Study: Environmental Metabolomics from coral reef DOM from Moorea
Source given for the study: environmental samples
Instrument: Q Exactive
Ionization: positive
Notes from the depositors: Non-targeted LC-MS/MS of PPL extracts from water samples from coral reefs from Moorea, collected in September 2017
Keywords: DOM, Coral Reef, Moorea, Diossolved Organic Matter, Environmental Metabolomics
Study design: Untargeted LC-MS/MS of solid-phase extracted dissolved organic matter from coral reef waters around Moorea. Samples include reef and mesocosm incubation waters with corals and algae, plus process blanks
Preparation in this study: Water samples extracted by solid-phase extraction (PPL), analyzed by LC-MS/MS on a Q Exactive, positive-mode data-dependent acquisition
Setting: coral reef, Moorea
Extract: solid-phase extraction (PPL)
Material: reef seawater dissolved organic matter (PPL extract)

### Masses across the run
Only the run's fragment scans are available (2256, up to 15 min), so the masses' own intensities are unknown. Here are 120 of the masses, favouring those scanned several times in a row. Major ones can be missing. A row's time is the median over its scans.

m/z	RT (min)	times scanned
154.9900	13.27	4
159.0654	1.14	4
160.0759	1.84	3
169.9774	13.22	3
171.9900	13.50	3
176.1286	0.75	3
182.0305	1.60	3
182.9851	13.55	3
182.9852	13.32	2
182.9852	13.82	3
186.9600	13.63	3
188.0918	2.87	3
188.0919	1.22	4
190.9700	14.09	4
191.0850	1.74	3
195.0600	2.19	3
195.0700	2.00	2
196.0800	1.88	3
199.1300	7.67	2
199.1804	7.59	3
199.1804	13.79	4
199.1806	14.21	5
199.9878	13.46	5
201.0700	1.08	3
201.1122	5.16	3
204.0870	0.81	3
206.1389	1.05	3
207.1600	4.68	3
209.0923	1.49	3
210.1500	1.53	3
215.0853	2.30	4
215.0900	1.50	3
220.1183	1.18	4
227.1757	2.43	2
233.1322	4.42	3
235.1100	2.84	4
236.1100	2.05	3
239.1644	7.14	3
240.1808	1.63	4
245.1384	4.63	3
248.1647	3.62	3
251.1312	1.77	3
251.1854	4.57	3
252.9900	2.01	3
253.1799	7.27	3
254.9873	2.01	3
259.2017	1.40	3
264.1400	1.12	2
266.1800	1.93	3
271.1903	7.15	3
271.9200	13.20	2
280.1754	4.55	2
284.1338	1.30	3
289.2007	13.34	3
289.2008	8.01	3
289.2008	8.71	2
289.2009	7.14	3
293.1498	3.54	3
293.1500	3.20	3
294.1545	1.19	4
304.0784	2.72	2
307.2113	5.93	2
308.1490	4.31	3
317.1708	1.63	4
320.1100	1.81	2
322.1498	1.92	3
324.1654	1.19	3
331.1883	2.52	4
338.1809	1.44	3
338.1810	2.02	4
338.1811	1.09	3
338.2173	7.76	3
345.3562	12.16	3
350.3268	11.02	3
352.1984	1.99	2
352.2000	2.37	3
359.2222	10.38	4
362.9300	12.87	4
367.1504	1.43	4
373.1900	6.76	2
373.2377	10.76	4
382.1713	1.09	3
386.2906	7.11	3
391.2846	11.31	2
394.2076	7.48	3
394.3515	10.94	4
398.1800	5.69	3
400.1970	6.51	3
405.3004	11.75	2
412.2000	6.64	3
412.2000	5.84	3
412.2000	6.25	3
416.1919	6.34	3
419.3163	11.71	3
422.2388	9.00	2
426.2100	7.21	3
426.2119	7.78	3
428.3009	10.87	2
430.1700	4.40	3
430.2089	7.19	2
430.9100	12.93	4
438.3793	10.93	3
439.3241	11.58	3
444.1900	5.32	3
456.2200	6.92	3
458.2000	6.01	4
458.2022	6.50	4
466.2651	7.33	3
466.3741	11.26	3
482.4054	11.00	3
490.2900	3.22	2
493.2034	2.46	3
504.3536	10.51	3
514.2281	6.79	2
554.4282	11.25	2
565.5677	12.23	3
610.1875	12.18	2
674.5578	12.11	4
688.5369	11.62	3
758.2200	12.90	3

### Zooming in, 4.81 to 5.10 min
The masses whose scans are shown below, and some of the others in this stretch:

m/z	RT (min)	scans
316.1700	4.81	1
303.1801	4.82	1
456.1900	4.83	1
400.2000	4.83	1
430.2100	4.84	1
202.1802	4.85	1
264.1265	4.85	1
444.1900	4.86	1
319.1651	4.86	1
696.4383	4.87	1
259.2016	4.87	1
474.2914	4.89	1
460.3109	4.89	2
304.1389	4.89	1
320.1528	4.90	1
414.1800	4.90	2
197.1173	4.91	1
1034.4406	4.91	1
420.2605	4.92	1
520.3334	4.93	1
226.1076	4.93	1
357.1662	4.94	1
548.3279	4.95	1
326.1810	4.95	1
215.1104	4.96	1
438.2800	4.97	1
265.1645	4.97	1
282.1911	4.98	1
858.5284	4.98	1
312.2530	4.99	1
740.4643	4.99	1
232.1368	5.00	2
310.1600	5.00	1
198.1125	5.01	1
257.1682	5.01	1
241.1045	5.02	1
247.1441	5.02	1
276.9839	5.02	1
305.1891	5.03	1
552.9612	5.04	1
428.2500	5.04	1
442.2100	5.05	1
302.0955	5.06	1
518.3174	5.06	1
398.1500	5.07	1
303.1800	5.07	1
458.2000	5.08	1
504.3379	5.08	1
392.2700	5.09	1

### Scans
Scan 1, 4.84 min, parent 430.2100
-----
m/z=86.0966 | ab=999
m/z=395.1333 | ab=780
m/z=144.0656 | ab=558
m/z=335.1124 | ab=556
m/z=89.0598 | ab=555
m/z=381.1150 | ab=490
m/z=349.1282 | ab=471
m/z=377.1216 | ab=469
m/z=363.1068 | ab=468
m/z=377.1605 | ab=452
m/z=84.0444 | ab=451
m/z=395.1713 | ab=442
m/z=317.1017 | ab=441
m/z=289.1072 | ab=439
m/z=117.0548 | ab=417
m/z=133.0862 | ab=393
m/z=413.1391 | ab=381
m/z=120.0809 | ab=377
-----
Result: Tentative composition C20H32NO9+. Estimated probability 0.76.
Annotated peaks: 89.0598 C4H9O2+; 117.0548 C5H9O3+; 133.0862 C6H13O3+; 317.1017 C17H17O6+; 335.1124 C17H19O7+; 349.1282 C18H21O7+; 377.1605 C20H25O7+; 395.1713 C20H27O8+

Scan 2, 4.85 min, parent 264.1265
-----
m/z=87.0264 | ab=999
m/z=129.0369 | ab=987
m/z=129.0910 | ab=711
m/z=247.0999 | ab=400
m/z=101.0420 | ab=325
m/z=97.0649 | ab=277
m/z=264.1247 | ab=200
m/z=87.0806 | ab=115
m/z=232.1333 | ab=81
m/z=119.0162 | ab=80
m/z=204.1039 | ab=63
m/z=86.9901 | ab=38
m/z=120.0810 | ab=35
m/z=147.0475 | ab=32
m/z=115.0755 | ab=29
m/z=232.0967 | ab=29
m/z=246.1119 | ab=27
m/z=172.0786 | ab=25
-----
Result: Tentative composition C11H22NO4S+. Estimated probability 0.84.
Annotated peaks: 87.0264 C4H7S+; 87.0806 C5H11O+; 97.0649 C6H9O+; 101.0420 C5H9S+; 119.0162 C4H7O2S+; 129.0369 C6H9OS+; 129.0910 C7H13O2+; 247.0999 C11H19O4S+; 264.1247 C11H22NO4S+ (precursor)

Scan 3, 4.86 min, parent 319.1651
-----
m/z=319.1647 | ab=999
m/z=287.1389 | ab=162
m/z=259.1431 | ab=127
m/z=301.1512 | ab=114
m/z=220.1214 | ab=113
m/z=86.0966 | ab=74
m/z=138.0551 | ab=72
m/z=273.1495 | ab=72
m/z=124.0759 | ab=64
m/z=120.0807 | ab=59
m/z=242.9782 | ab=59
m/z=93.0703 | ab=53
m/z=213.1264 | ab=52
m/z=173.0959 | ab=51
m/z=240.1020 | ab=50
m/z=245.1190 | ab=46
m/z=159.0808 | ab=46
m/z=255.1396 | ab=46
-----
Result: Tentative composition C17H23N2O4+. Estimated probability 0.57.
Annotated peaks: 86.0966 C5H12N+; 93.0703 C7H9+; 120.0807 C8H10N+; 124.0759 C7H10NO+; 138.0551 C7H8NO2+; 159.0808 C11H11O+; 173.0959 C12H13O+; 220.1214 C12H16N2O2+•; 240.1020 C15H14NO2+; 287.1389 C16H19N2O3+; 319.1647 C17H23N2O4+ (precursor)

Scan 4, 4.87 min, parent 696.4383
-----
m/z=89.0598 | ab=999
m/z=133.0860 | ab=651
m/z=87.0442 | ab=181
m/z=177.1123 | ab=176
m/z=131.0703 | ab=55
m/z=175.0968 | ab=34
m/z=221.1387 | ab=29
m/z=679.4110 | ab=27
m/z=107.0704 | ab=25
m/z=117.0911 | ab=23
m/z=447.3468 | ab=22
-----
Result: Likely HO-PEG15-OH, OCCOCCOCCOCCOCCOCCOCCOCCOCCOCCOCCOCCOCCOCCOCCO (C30H62O16, [M+NH4]+). Estimated probability 0.89. Class: Organooxygen compounds.
Structure candidates for C30H62O16 [M+NH4]+, most likely first: HO-PEG15-OH, OCCOCCOCCOCCOCCOCCOCCOCCOCCOCCOCCOCCOCCOCCOCCO 89%; not listed 11%
Annotated peaks: 87.0442 C4H7O2+; 89.0598 C4H9O2+ from *CCOCCO; 131.0703 C6H11O3+; 133.0860 C6H13O3+ from *CCOCCOCCO; 177.1123 C8H17O4+ from *CCOCCOCCOCCO

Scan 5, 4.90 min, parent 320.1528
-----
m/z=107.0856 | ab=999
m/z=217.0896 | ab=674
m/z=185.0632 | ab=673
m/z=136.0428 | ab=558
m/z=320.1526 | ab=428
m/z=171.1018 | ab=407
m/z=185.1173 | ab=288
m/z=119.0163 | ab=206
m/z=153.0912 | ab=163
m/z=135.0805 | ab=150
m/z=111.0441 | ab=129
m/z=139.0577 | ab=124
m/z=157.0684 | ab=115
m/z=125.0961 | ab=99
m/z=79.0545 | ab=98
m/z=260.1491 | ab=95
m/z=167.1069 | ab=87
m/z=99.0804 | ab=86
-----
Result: Ion C14H26NO5S+, likely [M+H]+ of C14H25NO5S; structure open. Estimated probability 0.87. Class: Carboxylic acids and derivatives.
Annotated peaks: 79.0545 C6H7+; 99.0804 C6H11O+; 107.0856 C8H11+; 111.0441 C6H7O2+; 119.0163 C4H7O2S+; 125.0961 C8H13O+; 135.0805 C9H11O+; 136.0428 C4H10NO2S+; 139.0577 C8H11S+; 153.0912 C9H13O2+; 157.0684 C8H13OS+; 167.1069 C10H15O2+; 171.1018 C9H15O3+; 185.0632 C9H13O2S+; 185.1173 C10H17O3+; 217.0896 C10H17O3S+; 260.1491 C12H22NO5+; 320.1526 C14H26NO5S+ (precursor)

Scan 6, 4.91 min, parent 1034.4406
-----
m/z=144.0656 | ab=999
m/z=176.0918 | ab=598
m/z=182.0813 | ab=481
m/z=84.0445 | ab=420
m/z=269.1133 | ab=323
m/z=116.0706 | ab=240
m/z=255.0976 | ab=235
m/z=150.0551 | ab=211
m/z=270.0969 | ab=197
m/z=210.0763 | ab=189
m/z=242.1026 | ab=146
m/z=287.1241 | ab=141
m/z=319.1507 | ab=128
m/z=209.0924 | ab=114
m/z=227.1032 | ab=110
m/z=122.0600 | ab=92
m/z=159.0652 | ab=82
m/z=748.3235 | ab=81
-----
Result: By mass alone: 144.0656 C6H10NO3+, 122.0600 C7H8NO+, 116.0706 C5H10NO2+, 84.0445 C4H6NO+. Possible markers: 84.0445 (glutamate or glutamine fragment). No formula scored well. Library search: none.

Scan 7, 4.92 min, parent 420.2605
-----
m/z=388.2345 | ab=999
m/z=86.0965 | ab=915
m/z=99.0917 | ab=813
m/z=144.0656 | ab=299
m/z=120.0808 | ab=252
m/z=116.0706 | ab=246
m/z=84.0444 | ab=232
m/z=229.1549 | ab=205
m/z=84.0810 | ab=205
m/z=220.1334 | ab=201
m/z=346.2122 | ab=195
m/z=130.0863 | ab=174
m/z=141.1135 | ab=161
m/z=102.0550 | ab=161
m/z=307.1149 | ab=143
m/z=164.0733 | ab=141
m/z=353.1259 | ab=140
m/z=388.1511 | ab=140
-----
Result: Tentative composition C21H34N5O4+. Estimated probability 0.72.
Annotated peaks: 84.0444 C4H6NO+; 84.0810 C5H10N+; 86.0965 C5H12N+; 99.0917 C5H11N2+; 102.0550 C4H8NO2+; 116.0706 C5H10NO2+; 120.0808 C8H10N+; 130.0863 C6H12NO2+; 141.1135 C6H13N4+; 144.0656 C6H10NO3+; 220.1334 C13H18NO2+; 229.1549 C11H21N2O3+; 346.2122 C19H28N3O3+; 388.2345 C20H30N5O3+

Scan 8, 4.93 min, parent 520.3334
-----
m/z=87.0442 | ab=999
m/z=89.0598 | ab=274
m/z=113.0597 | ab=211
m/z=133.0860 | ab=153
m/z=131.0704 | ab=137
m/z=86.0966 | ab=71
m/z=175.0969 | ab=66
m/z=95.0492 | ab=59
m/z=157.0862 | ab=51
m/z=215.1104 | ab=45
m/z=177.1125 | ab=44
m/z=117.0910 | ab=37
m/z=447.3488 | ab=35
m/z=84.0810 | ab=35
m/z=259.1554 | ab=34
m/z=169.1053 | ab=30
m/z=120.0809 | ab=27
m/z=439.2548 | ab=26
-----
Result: Tentatively undecaethylene glycol, OCCOCCOCCOCCOCCOCCOCCOCCOCCOCCOCCO (C22H46O12, [M+NH4]+). Estimated probability 0.70. Class: Organooxygen compounds.
Structure candidates for C22H46O12 [M+NH4]+, most likely first: undecaethylene glycol, OCCOCCOCCOCCOCCOCCOCCOCCOCCOCCOCCO 70%; not listed 30%
Annotated peaks: 87.0442 C4H7O2+; 89.0598 C4H9O2+; 95.0492 C6H7O+; 113.0597 C6H9O2+; 131.0704 C6H11O3+; 133.0860 C6H13O3+; 157.0862 C8H13O3+; 175.0969 C8H15O4+; 177.1125 C8H17O4+

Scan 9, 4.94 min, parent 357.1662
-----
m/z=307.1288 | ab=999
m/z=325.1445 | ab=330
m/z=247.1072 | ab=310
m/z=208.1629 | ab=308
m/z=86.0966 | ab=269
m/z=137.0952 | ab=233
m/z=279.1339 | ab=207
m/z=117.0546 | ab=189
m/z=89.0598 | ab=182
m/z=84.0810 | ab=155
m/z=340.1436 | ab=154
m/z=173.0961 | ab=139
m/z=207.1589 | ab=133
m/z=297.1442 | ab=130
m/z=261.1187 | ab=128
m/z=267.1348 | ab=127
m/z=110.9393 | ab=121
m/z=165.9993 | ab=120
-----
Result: Mass differences fit C2H4O2 to 297.1442. By mass alone: 117.0546 C5H9O3+, 89.0598 C4H9O2+, 86.0966 C5H12N+, 84.0810 C5H10N+. Possible markers: 89.0598 (polyethylene glycol unit), 86.0966 (leucine or isoleucine immonium), 84.0810 (lysine or pipecolate immonium). No formula scored well. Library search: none.

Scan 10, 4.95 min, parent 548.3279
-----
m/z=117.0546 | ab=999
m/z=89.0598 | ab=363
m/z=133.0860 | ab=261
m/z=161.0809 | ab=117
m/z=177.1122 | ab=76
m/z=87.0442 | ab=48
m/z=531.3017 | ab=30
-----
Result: Likely COC(=O)COCCOCCOCCOCCOCCOCCOCCOCCOCCOCCO (C23H46O13, [M+NH4]+). Estimated probability 0.73. Class: Carboxylic acids and derivatives.
Structure candidates for C23H46O13 [M+NH4]+, most likely first: COC(=O)COCCOCCOCCOCCOCCOCCOCCOCCOCCOCCO 73%; O=C(O)CCOCCOCCOCCOCCOCCOCCOCCOCCOCCOCCO 4%; not listed 23%
Annotated peaks: 87.0442 C4H7O2+; 89.0598 C4H9O2+ from *CCOCCO; 117.0546 C5H9O3+; 133.0860 C6H13O3+ from *CCOCCOCCO; 161.0809 C7H13O4+; 177.1122 C8H17O4+ from *CCOCCOCCOCCO

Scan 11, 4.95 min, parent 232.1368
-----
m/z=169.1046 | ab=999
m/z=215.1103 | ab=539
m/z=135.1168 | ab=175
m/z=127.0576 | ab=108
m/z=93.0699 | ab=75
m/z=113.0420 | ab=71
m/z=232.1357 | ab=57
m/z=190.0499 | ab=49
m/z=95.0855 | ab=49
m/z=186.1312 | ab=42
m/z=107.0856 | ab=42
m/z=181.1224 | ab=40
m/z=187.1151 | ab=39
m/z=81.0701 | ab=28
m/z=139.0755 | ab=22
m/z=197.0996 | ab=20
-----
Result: The ion is C11H22NO2S+. Estimated probability 0.99. Class: Carboxylic acids and derivatives.
Annotated peaks: 93.0699 C7H9+; 95.0855 C7H11+; 107.0856 C8H11+; 113.0420 C6H9S+; 127.0576 C7H11S+; 135.1168 C10H15+; 169.1046 C10H17S+; 181.1224 C11H17O2+; 186.1312 C10H20NS+; 215.1103 C11H19O2S+; 232.1357 C11H22NO2S+ (precursor)

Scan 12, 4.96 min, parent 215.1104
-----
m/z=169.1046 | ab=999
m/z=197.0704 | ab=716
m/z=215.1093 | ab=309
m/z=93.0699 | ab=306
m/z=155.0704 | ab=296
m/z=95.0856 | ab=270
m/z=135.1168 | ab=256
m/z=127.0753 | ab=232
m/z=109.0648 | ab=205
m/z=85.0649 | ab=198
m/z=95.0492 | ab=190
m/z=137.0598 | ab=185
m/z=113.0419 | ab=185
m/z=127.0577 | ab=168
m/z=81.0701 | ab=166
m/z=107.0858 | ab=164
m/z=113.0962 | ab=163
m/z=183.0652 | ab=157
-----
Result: Tentative composition C11H19O2S+. Estimated probability 0.51.
Annotated peaks: 81.0701 C6H9+; 85.0649 C5H9O+; 93.0699 C7H9+; 95.0492 C6H7O+; 95.0856 C7H11+; 107.0858 C8H11+; 109.0648 C7H9O+; 113.0419 C6H9S+; 113.0962 C7H13O+; 127.0577 C7H11S+; 127.0753 C7H11O2+; 135.1168 C10H15+; 137.0598 C8H9O2+; 169.1046 C10H17S+; 215.1093 C11H19O2S+ (precursor)

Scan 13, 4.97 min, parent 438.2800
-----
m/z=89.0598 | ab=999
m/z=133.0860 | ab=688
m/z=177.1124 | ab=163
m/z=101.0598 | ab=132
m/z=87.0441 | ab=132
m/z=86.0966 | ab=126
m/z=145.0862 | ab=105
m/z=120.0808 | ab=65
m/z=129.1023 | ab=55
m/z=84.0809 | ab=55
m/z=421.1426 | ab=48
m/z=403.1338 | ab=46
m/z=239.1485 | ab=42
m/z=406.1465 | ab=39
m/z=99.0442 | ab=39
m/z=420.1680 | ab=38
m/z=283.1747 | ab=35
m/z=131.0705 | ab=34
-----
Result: By mass alone: 145.0862 C7H13O3+, 133.0860 C6H13O3+, 129.1023 C6H13N2O+, 120.0808 C8H10N+, 101.0598 C5H9O2+, 89.0598 C4H9O2+, 87.0441 C4H7O2+, 86.0966 C5H12N+, 84.0809 C5H10N+. Possible markers: 133.0860 (polyethylene glycol unit), 89.0598 (polyethylene glycol unit). No formula scored well. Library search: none.

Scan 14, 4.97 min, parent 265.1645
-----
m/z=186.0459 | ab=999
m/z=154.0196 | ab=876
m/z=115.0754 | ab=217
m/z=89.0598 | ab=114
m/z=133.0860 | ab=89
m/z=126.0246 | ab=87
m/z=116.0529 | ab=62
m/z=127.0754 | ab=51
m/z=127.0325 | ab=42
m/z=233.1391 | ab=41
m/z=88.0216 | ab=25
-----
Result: Tentative composition C12H25O6+. A better scan would help confirm this. Much of the strong signal is not assigned to this ion.

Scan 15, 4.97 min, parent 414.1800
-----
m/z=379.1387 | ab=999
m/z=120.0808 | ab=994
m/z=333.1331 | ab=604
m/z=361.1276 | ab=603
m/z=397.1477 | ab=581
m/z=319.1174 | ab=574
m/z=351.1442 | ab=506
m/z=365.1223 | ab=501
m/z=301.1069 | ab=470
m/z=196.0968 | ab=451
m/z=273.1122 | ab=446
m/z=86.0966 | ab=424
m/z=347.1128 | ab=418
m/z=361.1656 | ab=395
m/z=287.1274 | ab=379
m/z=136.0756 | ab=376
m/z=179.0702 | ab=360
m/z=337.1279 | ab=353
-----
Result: Reads as metal adduct ion. Estimated probability 0.74.

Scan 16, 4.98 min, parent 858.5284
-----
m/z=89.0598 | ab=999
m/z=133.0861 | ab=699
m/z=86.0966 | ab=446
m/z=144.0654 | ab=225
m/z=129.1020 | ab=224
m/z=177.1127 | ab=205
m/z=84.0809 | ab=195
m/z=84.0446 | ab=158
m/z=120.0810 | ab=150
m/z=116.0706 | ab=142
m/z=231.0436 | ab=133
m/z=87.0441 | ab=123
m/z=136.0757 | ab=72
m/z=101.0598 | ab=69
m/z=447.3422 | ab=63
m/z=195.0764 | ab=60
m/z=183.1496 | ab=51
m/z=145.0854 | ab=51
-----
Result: Tentative composition C37H80NO20+. Estimated probability 0.57.
Annotated peaks: 87.0441 C4H7O2+; 89.0598 C4H9O2+; 101.0598 C5H9O2+; 133.0861 C6H13O3+; 145.0854 C7H13O3+; 177.1127 C8H17O4+

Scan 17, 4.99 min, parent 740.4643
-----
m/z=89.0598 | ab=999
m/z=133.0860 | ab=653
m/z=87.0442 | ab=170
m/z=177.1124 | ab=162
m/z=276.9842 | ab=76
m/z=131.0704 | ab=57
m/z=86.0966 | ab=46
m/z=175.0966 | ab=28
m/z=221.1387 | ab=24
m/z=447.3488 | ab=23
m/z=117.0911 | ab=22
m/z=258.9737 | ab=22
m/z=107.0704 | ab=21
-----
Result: Likely HO-PEG16-OH, OCCOCCOCCOCCOCCOCCOCCOCCOCCOCCOCCOCCOCCOCCOCCOCCO (C32H66O17, [M+NH4]+). Estimated probability 0.83. Class: Organooxygen compounds.
Structure candidates for C32H66O17 [M+NH4]+, most likely first: HO-PEG16-OH, OCCOCCOCCOCCOCCOCCOCCOCCOCCOCCOCCOCCOCCOCCOCCOCCO 83%; not listed 17%
Annotated peaks: 87.0442 C4H7O2+; 89.0598 C4H9O2+ from *CCOCCO; 131.0704 C6H11O3+; 133.0860 C6H13O3+ from *CCOCCOCCO; 177.1124 C8H17O4+ from *CCOCCOCCOCCO

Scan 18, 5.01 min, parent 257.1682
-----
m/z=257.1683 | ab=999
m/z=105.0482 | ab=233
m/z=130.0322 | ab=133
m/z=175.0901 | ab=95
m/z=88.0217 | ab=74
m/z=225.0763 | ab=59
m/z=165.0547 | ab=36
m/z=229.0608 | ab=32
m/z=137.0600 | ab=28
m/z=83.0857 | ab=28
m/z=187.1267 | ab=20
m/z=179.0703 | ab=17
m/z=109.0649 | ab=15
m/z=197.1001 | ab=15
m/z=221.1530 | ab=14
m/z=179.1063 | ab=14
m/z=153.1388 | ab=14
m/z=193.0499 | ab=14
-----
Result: By mass alone: 153.1388 C9H17N2+, 109.0649 C7H9O+, 83.0857 C6H11+. Candidate ion formulas, none certain: C13H25N2OS+, score 0.34. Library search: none.

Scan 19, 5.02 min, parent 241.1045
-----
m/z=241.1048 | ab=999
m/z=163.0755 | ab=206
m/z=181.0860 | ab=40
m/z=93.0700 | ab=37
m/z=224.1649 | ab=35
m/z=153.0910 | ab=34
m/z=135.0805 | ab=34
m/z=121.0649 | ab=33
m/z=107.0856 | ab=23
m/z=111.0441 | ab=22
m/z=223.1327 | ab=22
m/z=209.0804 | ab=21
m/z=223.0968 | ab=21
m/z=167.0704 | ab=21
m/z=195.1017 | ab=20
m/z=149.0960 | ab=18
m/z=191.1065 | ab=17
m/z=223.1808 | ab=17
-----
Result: Ion C10H18NaO5+, likely [M+Na]+ of C10H18O5; structure open. Estimated probability 0.80.
Annotated peaks: 93.0700 C7H9+; 107.0856 C8H11+; 111.0441 C6H7O2+; 121.0649 C8H9O+; 135.0805 C9H11O+; 149.0960 C10H13O+; 153.0910 C9H13O2+; 163.0755 C10H11O2+; 167.0704 C9H11O3+; 181.0860 C10H13O3+; 241.1048 C10H18NaO5+ (precursor)

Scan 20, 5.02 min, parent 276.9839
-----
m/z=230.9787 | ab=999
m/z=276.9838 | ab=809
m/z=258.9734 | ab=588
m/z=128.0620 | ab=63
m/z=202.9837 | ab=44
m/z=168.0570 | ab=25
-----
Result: Reads as inorganic or metal-containing ion. Estimated probability 0.80.

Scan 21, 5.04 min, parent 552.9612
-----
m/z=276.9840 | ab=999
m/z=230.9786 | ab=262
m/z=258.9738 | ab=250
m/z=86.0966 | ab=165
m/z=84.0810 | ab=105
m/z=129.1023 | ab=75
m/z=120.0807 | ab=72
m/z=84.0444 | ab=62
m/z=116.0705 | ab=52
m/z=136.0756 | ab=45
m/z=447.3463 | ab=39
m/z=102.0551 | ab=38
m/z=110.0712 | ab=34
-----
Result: Reads as inorganic or metal-containing ion. Estimated probability 0.80.

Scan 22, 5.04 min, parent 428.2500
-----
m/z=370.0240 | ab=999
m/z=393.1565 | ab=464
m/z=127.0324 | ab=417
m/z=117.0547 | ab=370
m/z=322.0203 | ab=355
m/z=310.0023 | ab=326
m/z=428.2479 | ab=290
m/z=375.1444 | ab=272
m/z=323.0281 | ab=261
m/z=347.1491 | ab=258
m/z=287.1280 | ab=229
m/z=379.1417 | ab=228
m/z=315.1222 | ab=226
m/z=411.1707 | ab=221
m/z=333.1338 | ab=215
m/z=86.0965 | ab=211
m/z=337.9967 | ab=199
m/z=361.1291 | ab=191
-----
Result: Tentative composition C18H38NO10+. A better scan would help confirm this. Much of the strong signal is not assigned to this ion.

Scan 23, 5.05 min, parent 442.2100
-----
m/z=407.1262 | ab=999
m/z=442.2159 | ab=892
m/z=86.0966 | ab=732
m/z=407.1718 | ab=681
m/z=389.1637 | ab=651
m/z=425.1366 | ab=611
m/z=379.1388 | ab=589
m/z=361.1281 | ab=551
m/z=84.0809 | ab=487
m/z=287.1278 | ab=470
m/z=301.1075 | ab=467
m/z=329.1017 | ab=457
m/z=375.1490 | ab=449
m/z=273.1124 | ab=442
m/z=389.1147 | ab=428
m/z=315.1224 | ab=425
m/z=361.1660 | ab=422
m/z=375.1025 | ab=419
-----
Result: Mass differences fit H2O + NH3 to 407.1718. By mass alone: 86.0966 C5H12N+, 84.0809 C5H10N+. Possible markers: 86.0966 (leucine or isoleucine immonium), 84.0809 (lysine or pipecolate immonium). No formula scored well. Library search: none.

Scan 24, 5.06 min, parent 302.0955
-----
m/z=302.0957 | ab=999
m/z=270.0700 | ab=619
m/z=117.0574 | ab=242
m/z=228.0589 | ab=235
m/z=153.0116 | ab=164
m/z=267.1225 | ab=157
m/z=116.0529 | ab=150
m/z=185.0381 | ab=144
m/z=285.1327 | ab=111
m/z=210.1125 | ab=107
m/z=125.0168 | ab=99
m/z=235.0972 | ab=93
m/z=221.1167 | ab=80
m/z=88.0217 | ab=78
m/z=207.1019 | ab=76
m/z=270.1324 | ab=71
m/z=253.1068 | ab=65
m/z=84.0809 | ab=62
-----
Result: Ion C15H16N3O2S+, likely [M+H]+ of C15H15N3O2S; structure open. A better scan would help confirm this. Estimated probability 0.88.
Annotated peaks: 84.0809 C5H10N+; 88.0217 C3H6NS+; 116.0529 C5H10NS+; 117.0574 C8H7N+•; 125.0168 C5H5N2S+; 153.0116 C6H5N2OS+; 185.0381 C7H9N2O2S+; 228.0589 C12H10N3S+; 270.0700 C14H12N3OS+; 302.0957 C15H16N3O2S+ (precursor)

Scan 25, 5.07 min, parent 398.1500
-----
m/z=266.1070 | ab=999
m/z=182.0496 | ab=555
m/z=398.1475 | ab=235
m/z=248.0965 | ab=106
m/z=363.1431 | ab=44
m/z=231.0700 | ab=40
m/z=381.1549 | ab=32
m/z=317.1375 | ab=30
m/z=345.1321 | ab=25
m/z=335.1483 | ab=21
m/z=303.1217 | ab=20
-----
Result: [M+H]+ of C16H23N5O5S; a weak lead is 2-Methylthioribosyl-trans-zeatin, CSc1nc(NCC=C(C)CO)c2ncn(C3OC(CO)C(O)C3O)c2n1 or something close to it. Estimated probability 0.51.
Structure candidates for C16H23N5O5S [M+H]+, most likely first: 2-Methylthioribosyl-trans-zeatin, CSc1nc(NCC=C(C)CO)c2ncn(C3OC(CO)C(O)C3O)c2n1 27%; not listed 73%
Annotated peaks: 182.0496 C6H8N5S+; 248.0965 C11H14N5S+; 266.1070 C11H16N5OS+; 398.1475 C16H24N5O5S+ (precursor)

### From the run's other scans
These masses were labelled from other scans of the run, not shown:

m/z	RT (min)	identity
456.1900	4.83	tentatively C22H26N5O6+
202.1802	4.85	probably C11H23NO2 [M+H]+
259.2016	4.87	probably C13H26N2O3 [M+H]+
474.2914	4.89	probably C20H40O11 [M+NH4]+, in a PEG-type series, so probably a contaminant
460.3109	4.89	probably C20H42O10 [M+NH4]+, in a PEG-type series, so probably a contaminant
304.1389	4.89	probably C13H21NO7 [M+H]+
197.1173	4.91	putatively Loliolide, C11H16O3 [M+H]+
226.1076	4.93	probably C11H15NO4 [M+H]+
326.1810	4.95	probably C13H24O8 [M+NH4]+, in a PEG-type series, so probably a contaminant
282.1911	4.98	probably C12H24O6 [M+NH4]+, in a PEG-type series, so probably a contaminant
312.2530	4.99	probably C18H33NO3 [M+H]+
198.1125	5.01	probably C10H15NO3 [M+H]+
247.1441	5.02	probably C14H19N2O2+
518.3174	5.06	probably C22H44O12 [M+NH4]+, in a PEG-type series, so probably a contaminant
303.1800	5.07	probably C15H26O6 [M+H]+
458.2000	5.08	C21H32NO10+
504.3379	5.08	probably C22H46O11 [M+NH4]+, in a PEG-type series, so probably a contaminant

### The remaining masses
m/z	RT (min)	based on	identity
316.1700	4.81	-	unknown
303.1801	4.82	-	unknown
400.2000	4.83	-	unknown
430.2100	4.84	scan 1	tentatively C20H32NO9+
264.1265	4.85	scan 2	tentatively C11H22NO4S+
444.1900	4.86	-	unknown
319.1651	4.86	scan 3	tentatively C17H23N2O4+
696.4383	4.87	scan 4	likely HO-PEG15-OH, C30H62O16 [M+NH4]+, usually a lab contaminant
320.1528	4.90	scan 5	probably C14H25NO5S [M+H]+
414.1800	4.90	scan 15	probably a metal adduct ion
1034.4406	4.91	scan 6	unknown
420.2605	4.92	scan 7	tentatively C21H34N5O4+
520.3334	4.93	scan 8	tentatively undecaethylene glycol, C22H46O12 [M+NH4]+, usually a lab contaminant
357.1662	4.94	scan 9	unknown
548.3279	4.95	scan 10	likely COC(=O)COCCOCCOCCOCCOCCOCCOCCOCCOCCOCCO, C23H46O13 [M+NH4]+, usually a lab contaminant
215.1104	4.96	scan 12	tentatively C11H19O2S+
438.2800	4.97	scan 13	unknown
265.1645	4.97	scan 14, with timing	probably [M+H]+ of the molecule that gives 282.1911 (C12H24O6), in a PEG-type series, so probably a contaminant
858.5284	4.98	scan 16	tentatively C37H80NO20+
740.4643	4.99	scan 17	likely HO-PEG16-OH, C32H66O17 [M+NH4]+, usually a lab contaminant
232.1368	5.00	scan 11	C11H22NO2S+
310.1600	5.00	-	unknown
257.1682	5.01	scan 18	unknown
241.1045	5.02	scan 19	probably C10H18O5 [M+Na]+
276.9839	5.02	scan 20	probably an inorganic or metal-containing ion
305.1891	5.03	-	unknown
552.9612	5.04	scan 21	probably an inorganic or metal-containing ion
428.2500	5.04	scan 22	tentatively C18H38NO10+ (the spectrum may be mixed)
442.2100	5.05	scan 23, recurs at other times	unknown (perhaps background, or a peak's tail)
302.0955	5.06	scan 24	probably C15H15N3O2S [M+H]+
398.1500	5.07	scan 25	tentatively 2-Methylthioribosyl-trans-zeatin or an isomer, C16H23N5O5S [M+H]+
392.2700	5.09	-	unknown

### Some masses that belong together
- At 4.98 min, 2 masses probably come from one molecule, C12H24O6, in a PEG-type series, so probably a contaminant: 282.1911 [M+NH4]+ and 265.1645 [M+H]+.